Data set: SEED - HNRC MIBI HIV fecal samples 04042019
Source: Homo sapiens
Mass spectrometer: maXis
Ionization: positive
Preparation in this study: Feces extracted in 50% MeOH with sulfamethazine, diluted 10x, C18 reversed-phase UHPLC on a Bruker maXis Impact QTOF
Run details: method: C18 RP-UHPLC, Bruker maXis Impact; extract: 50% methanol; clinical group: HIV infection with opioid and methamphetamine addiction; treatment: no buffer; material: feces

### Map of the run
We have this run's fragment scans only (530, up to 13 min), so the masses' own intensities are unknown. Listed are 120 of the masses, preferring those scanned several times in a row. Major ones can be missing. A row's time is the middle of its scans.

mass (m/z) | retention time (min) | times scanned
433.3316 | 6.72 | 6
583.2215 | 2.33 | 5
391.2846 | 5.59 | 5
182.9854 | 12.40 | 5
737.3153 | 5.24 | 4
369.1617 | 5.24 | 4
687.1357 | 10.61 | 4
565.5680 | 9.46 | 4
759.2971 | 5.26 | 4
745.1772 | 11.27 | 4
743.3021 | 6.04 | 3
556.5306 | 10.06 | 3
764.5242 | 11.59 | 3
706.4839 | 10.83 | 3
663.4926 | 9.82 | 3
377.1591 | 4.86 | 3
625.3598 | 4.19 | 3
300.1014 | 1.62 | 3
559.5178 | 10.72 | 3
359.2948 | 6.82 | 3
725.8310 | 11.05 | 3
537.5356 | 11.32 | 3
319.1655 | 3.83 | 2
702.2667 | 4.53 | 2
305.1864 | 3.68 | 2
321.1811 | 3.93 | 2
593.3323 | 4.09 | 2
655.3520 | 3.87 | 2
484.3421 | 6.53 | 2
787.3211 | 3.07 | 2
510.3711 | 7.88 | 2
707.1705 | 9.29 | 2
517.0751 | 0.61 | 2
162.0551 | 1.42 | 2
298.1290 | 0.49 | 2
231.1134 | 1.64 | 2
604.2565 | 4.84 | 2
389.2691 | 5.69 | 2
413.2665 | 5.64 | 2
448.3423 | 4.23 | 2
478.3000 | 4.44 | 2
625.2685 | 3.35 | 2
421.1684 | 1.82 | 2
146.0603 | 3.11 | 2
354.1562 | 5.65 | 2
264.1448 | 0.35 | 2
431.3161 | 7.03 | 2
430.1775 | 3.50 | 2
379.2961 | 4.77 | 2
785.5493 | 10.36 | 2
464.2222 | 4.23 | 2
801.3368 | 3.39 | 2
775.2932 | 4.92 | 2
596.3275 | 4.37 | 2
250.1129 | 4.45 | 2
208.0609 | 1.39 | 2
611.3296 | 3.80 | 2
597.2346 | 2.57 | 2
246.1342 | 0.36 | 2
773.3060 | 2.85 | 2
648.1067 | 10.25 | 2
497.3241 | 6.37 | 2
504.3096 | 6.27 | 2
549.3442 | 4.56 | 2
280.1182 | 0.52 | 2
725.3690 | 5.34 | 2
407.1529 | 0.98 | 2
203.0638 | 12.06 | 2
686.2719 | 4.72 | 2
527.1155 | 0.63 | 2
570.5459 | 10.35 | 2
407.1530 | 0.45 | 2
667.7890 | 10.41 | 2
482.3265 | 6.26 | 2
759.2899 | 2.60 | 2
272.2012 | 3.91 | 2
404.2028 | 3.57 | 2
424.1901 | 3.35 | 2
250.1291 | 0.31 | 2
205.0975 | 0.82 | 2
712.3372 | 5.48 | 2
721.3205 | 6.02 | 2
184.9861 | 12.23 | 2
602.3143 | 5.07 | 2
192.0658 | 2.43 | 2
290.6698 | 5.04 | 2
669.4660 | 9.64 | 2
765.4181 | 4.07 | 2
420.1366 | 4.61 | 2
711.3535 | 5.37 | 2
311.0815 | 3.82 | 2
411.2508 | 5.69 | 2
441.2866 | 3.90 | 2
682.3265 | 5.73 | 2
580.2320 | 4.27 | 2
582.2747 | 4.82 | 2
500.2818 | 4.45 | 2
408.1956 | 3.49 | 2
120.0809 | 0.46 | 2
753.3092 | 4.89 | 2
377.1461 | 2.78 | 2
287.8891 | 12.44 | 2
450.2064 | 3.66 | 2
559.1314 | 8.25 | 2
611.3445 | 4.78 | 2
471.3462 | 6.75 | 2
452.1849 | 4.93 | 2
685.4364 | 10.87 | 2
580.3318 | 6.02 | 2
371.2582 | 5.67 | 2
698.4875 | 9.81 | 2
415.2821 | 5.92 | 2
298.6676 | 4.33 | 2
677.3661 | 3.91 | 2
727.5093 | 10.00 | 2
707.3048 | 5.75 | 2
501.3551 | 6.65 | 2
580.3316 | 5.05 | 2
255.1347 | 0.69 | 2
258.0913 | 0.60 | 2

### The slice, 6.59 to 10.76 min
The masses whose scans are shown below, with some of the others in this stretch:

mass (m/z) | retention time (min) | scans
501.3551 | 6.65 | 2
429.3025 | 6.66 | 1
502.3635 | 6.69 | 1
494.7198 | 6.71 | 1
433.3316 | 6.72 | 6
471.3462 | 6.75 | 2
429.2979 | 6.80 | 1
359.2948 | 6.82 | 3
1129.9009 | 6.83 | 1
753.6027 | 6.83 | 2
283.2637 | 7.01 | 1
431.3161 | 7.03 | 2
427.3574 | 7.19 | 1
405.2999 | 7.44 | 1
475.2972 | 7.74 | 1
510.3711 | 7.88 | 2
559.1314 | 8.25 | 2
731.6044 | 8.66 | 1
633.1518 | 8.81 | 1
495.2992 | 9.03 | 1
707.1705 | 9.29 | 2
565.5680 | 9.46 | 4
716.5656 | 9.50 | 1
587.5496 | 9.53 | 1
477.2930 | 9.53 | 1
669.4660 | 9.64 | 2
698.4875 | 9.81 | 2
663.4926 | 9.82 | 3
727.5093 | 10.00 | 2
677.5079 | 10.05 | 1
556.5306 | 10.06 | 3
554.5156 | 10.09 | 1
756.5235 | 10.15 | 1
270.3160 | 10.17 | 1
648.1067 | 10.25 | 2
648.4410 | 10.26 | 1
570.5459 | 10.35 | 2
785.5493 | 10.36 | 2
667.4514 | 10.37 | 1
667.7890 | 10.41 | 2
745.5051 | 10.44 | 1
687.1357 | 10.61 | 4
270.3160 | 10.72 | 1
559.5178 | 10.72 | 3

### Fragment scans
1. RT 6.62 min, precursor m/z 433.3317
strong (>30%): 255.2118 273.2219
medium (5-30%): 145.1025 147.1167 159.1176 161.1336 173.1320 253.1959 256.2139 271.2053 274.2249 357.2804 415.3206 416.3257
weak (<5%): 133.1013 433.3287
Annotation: Tentatively Barbourgenin, CC1C2C(CC3C4CCC5CC(O)CCC5(C)C4CCC32C)OC12CCC(CO)CO2 or a related isomer (C27H44O4, [M+H]+). (p = 0.50).
Assigned peaks:
  m/z 133.1013 C10H13+
  m/z 147.1167 C11H15+
  m/z 159.1176 C12H15+
  m/z 173.1320 C13H17+
  m/z 255.2118 C19H27+ (C8H18O4 lost)
  m/z 271.2053 C19H27O+ (C8H18O3 lost)
  m/z 273.2219 C19H29O+ (C8H16O3 lost)
  m/z 357.2804 C24H37O2+ (C3H8O2 lost)
  m/z 415.3206 C27H43O3+ (H2O lost)
  m/z 433.3287 C27H45O4+ (precursor)

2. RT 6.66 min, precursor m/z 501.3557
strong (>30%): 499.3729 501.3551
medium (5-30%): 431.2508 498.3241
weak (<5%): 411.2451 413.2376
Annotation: Composition C29H50NaO5+; not identified further. Another ion of the same compound would help confirm this.

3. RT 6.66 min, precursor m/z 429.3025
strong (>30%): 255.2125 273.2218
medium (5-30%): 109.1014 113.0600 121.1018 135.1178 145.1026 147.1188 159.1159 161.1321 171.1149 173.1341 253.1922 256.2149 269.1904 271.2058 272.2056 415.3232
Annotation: Low-mass fragments fit 161.1321 C12H17+, 121.1018 C9H13+, 113.0600 C6H9O2+, 109.1014 C8H13+.

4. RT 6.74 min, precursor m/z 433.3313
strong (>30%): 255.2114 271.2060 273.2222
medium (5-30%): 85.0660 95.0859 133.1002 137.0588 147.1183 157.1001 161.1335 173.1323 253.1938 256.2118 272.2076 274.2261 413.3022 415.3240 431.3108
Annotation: Tentatively Gitogenin, CC1CCC2(OC1)OC1CC3C4CCC5CC(O)C(O)CC5(C)C4CCC3(C)C1C2C or a related isomer (C27H44O4, [M+H]+). This scan alone may not settle the call. (p = 0.50).
Structure candidates for C27H44O4 [M+H]+, most likely first:
  Gitogenin, CC1CCC2(OC1)OC1CC3C4CCC5CC(O)C(O)CC5(C)C4CCC3(C)C1C2C (35%)
  Rockogenin, CC1CCC2(OC1)OC1CC3C4CCC5CC(O)CCC5(C)C4CC(O)C3(C)C1C2C (6%)
  Chlorogenin, CC1CCC2(OC1)OC1CC3C4CC(O)C5CC(O)CCC5(C)C4CCC3(C)C1C2C (5%)
  5beta-spirostan-1beta,3alpha-diol, CC1CCC2(OC1)OC1CC3C4CCC5CC(O)CC(O)C5(C)C4CCC3(C)C1C2C (4%)
  other (50%)
Assigned peaks:
  m/z 95.0859 C7H11+
  m/z 161.1335 C12H17+
  m/z 173.1323 C13H17+
  m/z 255.2114 C19H27+ (C8H18O4 lost)
  m/z 271.2060 C19H27O+ (C8H18O3 lost)
  m/z 273.2222 C19H29O+ (C8H16O3 lost)

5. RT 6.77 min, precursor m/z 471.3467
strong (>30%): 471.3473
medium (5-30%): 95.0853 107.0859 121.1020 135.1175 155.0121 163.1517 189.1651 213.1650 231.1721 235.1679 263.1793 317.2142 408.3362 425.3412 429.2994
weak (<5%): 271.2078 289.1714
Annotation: Ion C30H47O4+, likely [M+H]+ of C30H46O4; structure open.

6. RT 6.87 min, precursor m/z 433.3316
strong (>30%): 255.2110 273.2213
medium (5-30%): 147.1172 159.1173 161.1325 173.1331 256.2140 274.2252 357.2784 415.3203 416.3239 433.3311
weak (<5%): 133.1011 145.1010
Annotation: Tentatively Barbourgenin, CC1C2C(CC3C4CCC5CC(O)CCC5(C)C4CCC32C)OC12CCC(CO)CO2 or a related isomer (C27H44O4, [M+H]+). (p = 0.50).
Assigned peaks:
  m/z 133.1011 C10H13+
  m/z 145.1010 C11H13+
  m/z 147.1172 C11H15+
  m/z 159.1173 C12H15+
  m/z 161.1325 C12H17+
  m/z 173.1331 C13H17+
  m/z 255.2110 C19H27+ (C8H18O4 lost)
  m/z 273.2213 C19H29O+ (C8H16O3 lost)
  m/z 357.2784 C24H37O2+ (C3H8O2 lost)
  m/z 415.3203 C27H43O3+ (H2O lost)
  m/z 433.3311 C27H45O4+ (precursor)

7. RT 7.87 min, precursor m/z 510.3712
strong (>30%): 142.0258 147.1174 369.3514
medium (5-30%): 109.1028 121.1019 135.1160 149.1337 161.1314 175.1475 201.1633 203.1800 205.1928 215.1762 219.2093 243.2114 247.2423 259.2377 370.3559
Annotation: Tentatively CC(C)CCCC(C)C1CCC2C3CC=C4CC(OP(=O)(O)OCCN)CCC4(C)C3CCC12C (C29H52NO4P, [M+H]+). (p = 0.56). Likely class: Steroids and steroid derivatives.
Structure candidates for C29H52NO4P [M+H]+, most likely first:
  CC(C)CCCC(C)C1CCC2C3CC=C4CC(OP(=O)(O)OCCN)CCC4(C)C3CCC12C (56%)
  CC(C)CCCC(C)C1CCC2C3CC=C4CC(NCCOP(=O)(O)O)CCC4(C)C3CCC12C (in silico) (4%)
  other (40%)
Assigned peaks:
  m/z 121.1019 C9H13+
  m/z 135.1160 C10H15+
  m/z 142.0258 C2H9NO4P+
  m/z 147.1174 C11H15+
  m/z 175.1475 C13H19+
  m/z 201.1633 C15H21+
  m/z 203.1800 C15H23+
  m/z 243.2114 C18H27+
  m/z 247.2423 C18H31+
  m/z 369.3514 C27H45+ (C2H8NO4P lost)

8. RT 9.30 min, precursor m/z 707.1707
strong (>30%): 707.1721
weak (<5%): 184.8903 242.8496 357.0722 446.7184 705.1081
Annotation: Likely siloxane background ion. This scan alone may not settle the call. (p = 0.93)

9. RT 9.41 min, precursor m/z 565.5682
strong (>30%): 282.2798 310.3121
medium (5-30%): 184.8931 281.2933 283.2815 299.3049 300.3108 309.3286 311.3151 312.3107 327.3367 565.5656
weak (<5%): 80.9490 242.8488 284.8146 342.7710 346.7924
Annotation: Tentative composition C36H73N2O2+. The call may need more than this one scan. (p = 0.82).
Structure candidates for C36H72N2O2 [M+H]+, most likely first:
  N-[2-(hexadecanoylamino)ethyl]octadecanamide, CCCCCCCCCCCCCCCCCC(=O)NCCNC(=O)CCCCCCCCCCCCCCC (11%)
  CCCCCCCCCCCCCCCC(=O)NCCN(CC)C(=O)CCCCCCCCCCCCCCC (in silico) (5%)
  other (84%)
Assigned peaks:
  m/z 282.2798 C18H36NO+
  m/z 299.3049 C18H39N2O+
  m/z 310.3121 C20H40NO+
  m/z 327.3367 C20H43N2O+
  m/z 565.5656 C36H73N2O2+ (precursor)

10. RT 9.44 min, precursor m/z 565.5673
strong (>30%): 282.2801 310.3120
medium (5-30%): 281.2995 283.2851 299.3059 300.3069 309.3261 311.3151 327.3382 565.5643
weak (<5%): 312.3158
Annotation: [M+H]+ of C36H72N2O2; probably N-[2-(hexadecanoylamino)ethyl]octadecanamide, CCCCCCCCCCCCCCCCCC(=O)NCCNC(=O)CCCCCCCCCCCCCCC or a near isomer. (p = 0.73). Likely class: Fatty Acyls.
Assigned peaks:
  m/z 282.2801 C18H36NO+
  m/z 299.3059 C18H39N2O+
  m/z 309.3261 C20H41N2+
  m/z 310.3120 C20H40NO+
  m/z 327.3382 C20H43N2O+
  m/z 565.5643 C36H73N2O2+ (precursor)

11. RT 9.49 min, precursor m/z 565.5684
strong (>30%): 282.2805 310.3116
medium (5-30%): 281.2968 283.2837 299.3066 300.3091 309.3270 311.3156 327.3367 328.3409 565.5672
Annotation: [M+H]+ of C36H72N2O2; probably N-[2-(hexadecanoylamino)ethyl]octadecanamide, CCCCCCCCCCCCCCCCCC(=O)NCCNC(=O)CCCCCCCCCCCCCCC or a near isomer. (p = 0.73). Likely class: Fatty Acyls.
Assigned peaks:
  m/z 282.2805 C18H36NO+
  m/z 299.3066 C18H39N2O+
  m/z 309.3270 C20H41N2+
  m/z 310.3116 C20H40NO+
  m/z 327.3367 C20H43N2O+
  m/z 565.5672 C36H73N2O2+ (precursor)

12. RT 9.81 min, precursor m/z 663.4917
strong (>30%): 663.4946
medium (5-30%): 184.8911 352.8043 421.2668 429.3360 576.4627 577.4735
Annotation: Tentative composition C36H68N2NaO7+. (p = 0.55).
Structure candidates for C36H68N2O7 [M+Na]+, most likely first:
  CC(C)CCCCCCCCCCCC(=O)OC(CCCCCCCCCCC(C)C)CC(=O)NCC(=O)NC(CO)C(=O)O (38%)
  other (62%)
Assigned peaks:
  m/z 421.2668 C21H38N2NaO5+
  m/z 429.3360 C26H46NaO3+
  m/z 663.4946 C36H68N2NaO7+ (precursor)

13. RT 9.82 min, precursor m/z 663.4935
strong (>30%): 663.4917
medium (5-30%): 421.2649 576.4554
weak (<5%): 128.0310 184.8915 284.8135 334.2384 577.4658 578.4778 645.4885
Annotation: Composition C36H68N2NaO7+; not identified further. This scan alone may not settle the call.

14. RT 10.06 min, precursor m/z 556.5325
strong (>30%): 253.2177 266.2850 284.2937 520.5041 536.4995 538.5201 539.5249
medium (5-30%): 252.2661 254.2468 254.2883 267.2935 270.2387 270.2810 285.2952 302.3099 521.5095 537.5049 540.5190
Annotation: Composition C34H70NO4+; not identified further. This scan alone may not settle the call.

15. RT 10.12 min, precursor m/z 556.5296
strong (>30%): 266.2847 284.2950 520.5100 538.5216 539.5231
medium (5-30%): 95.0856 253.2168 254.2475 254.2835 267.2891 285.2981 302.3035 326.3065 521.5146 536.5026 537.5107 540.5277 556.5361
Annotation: Probably Cer 34:0;O3, C34H69NO4, as [M+H]+. (p = 0.85).
Assigned peaks:
  m/z 95.0856 C7H11+
  m/z 253.2168 C16H29O2+
  m/z 254.2475 C16H32NO+
  m/z 254.2835 C17H36N+
  m/z 266.2847 C18H36N+
  m/z 284.2950 C18H38NO+
  m/z 326.3065 C20H40NO2+
  m/z 520.5100 C34H66NO2+ (2 H2O lost)
  m/z 538.5216 C34H68NO3+ (H2O lost)
  m/z 556.5361 C34H70NO4+ (precursor)

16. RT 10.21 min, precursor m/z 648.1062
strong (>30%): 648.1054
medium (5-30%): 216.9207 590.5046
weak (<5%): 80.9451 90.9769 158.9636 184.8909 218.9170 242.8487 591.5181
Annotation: Likely inorganic or metal-containing ion. (p = 0.65)

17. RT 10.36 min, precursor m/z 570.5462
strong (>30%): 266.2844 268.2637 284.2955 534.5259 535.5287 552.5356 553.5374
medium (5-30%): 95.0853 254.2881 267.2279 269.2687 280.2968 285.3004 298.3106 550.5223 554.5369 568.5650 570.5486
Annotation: A weak lead: Cer 35:0;O3, C35H71NO4, [M+H]+. (p = 0.50).
Assigned peaks:
  m/z 95.0853 C7H11+
  m/z 266.2844 C18H36N+
  m/z 268.2637 C17H34NO+
  m/z 284.2955 C18H38NO+
  m/z 298.3106 C19H40NO+
  m/z 534.5259 C35H68NO2+ (2 H2O lost)
  m/z 552.5356 C35H70NO3+ (H2O lost)
  m/z 570.5486 C35H72NO4+ (precursor)

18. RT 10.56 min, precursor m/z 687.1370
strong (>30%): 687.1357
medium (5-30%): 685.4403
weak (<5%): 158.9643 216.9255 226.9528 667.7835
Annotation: Likely inorganic or metal-containing ion. This scan alone may not settle the call. (p = 0.78)

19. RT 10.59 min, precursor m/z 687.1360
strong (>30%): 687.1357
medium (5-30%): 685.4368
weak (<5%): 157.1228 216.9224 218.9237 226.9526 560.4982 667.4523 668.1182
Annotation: Likely inorganic or metal-containing ion. This scan alone may not settle the call. (p = 0.78)

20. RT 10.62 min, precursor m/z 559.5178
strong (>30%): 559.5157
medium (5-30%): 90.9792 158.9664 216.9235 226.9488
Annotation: Likely inorganic or metal-containing ion. (p = 0.80)

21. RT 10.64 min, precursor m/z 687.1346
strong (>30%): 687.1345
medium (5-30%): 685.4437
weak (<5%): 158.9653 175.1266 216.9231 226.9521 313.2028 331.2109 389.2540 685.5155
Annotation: Likely inorganic or metal-containing ion. This scan alone may not settle the call. (p = 0.78)

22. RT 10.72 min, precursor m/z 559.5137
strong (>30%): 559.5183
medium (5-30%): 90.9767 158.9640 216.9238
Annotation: Likely inorganic or metal-containing ion. This scan alone may not settle the call. (p = 0.73)

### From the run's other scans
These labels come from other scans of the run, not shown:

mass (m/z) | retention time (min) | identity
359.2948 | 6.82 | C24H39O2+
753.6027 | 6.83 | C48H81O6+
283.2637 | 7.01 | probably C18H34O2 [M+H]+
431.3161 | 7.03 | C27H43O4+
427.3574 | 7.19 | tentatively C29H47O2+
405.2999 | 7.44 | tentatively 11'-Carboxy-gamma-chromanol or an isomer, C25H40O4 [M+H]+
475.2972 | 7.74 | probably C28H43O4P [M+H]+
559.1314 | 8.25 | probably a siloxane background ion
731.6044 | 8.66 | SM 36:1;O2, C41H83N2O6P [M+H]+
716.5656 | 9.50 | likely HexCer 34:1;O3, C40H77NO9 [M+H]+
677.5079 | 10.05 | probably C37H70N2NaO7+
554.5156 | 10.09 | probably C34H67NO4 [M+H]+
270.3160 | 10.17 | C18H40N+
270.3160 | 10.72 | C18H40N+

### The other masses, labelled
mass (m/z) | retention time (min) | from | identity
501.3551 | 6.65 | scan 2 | probably C29H50NaO5+
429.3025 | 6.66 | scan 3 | unknown
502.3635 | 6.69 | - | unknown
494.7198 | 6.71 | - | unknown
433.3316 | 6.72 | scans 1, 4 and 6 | tentatively Barbourgenin or an isomer, C27H44O4 [M+H]+
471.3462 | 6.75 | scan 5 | probably C30H46O4 [M+H]+
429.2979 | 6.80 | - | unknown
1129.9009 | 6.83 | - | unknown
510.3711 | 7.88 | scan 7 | tentatively CC(C)CCCC(C)C1CCC2C3CC=C4CC(OP(=O)(O)OCCN)CCC4(C)C3CCC12C, C29H52NO4P [M+H]+
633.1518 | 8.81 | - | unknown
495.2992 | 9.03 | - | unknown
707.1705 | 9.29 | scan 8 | probably a siloxane background ion
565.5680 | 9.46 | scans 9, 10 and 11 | likely N-[2-(hexadecanoylamino)ethyl]octadecanamide or an isomer, C36H72N2O2 [M+H]+, usually a lab contaminant
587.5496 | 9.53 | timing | probably [M+Na]+ of the molecule that gives 565.5680 (likely N-[2-(hexadecanoylamino)ethyl]octadecanamide or an isomer), usually a lab contaminant
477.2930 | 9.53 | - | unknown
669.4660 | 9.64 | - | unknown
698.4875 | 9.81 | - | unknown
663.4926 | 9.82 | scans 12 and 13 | tentatively C36H68N2NaO7+
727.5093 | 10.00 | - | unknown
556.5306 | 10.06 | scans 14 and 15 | likely Cer 34:0;O3, C34H69NO4 [M+H]+
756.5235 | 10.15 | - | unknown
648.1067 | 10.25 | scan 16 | probably an inorganic or metal-containing ion
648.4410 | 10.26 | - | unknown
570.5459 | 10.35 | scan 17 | tentatively Cer 35:0;O3, C35H71NO4 [M+H]+
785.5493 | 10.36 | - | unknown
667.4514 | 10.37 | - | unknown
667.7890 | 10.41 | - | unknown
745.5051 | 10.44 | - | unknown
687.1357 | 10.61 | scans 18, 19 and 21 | probably an inorganic or metal-containing ion
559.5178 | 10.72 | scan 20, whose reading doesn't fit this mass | unknown

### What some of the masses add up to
- At 9.46 min, 2 masses probably come from one molecule, likely N-[2-(hexadecanoylamino)ethyl]octadecanamide or an isomer (C36H72N2O2), usually a lab contaminant: 565.5680 [M+H]+ and 587.5496 [M+Na]+.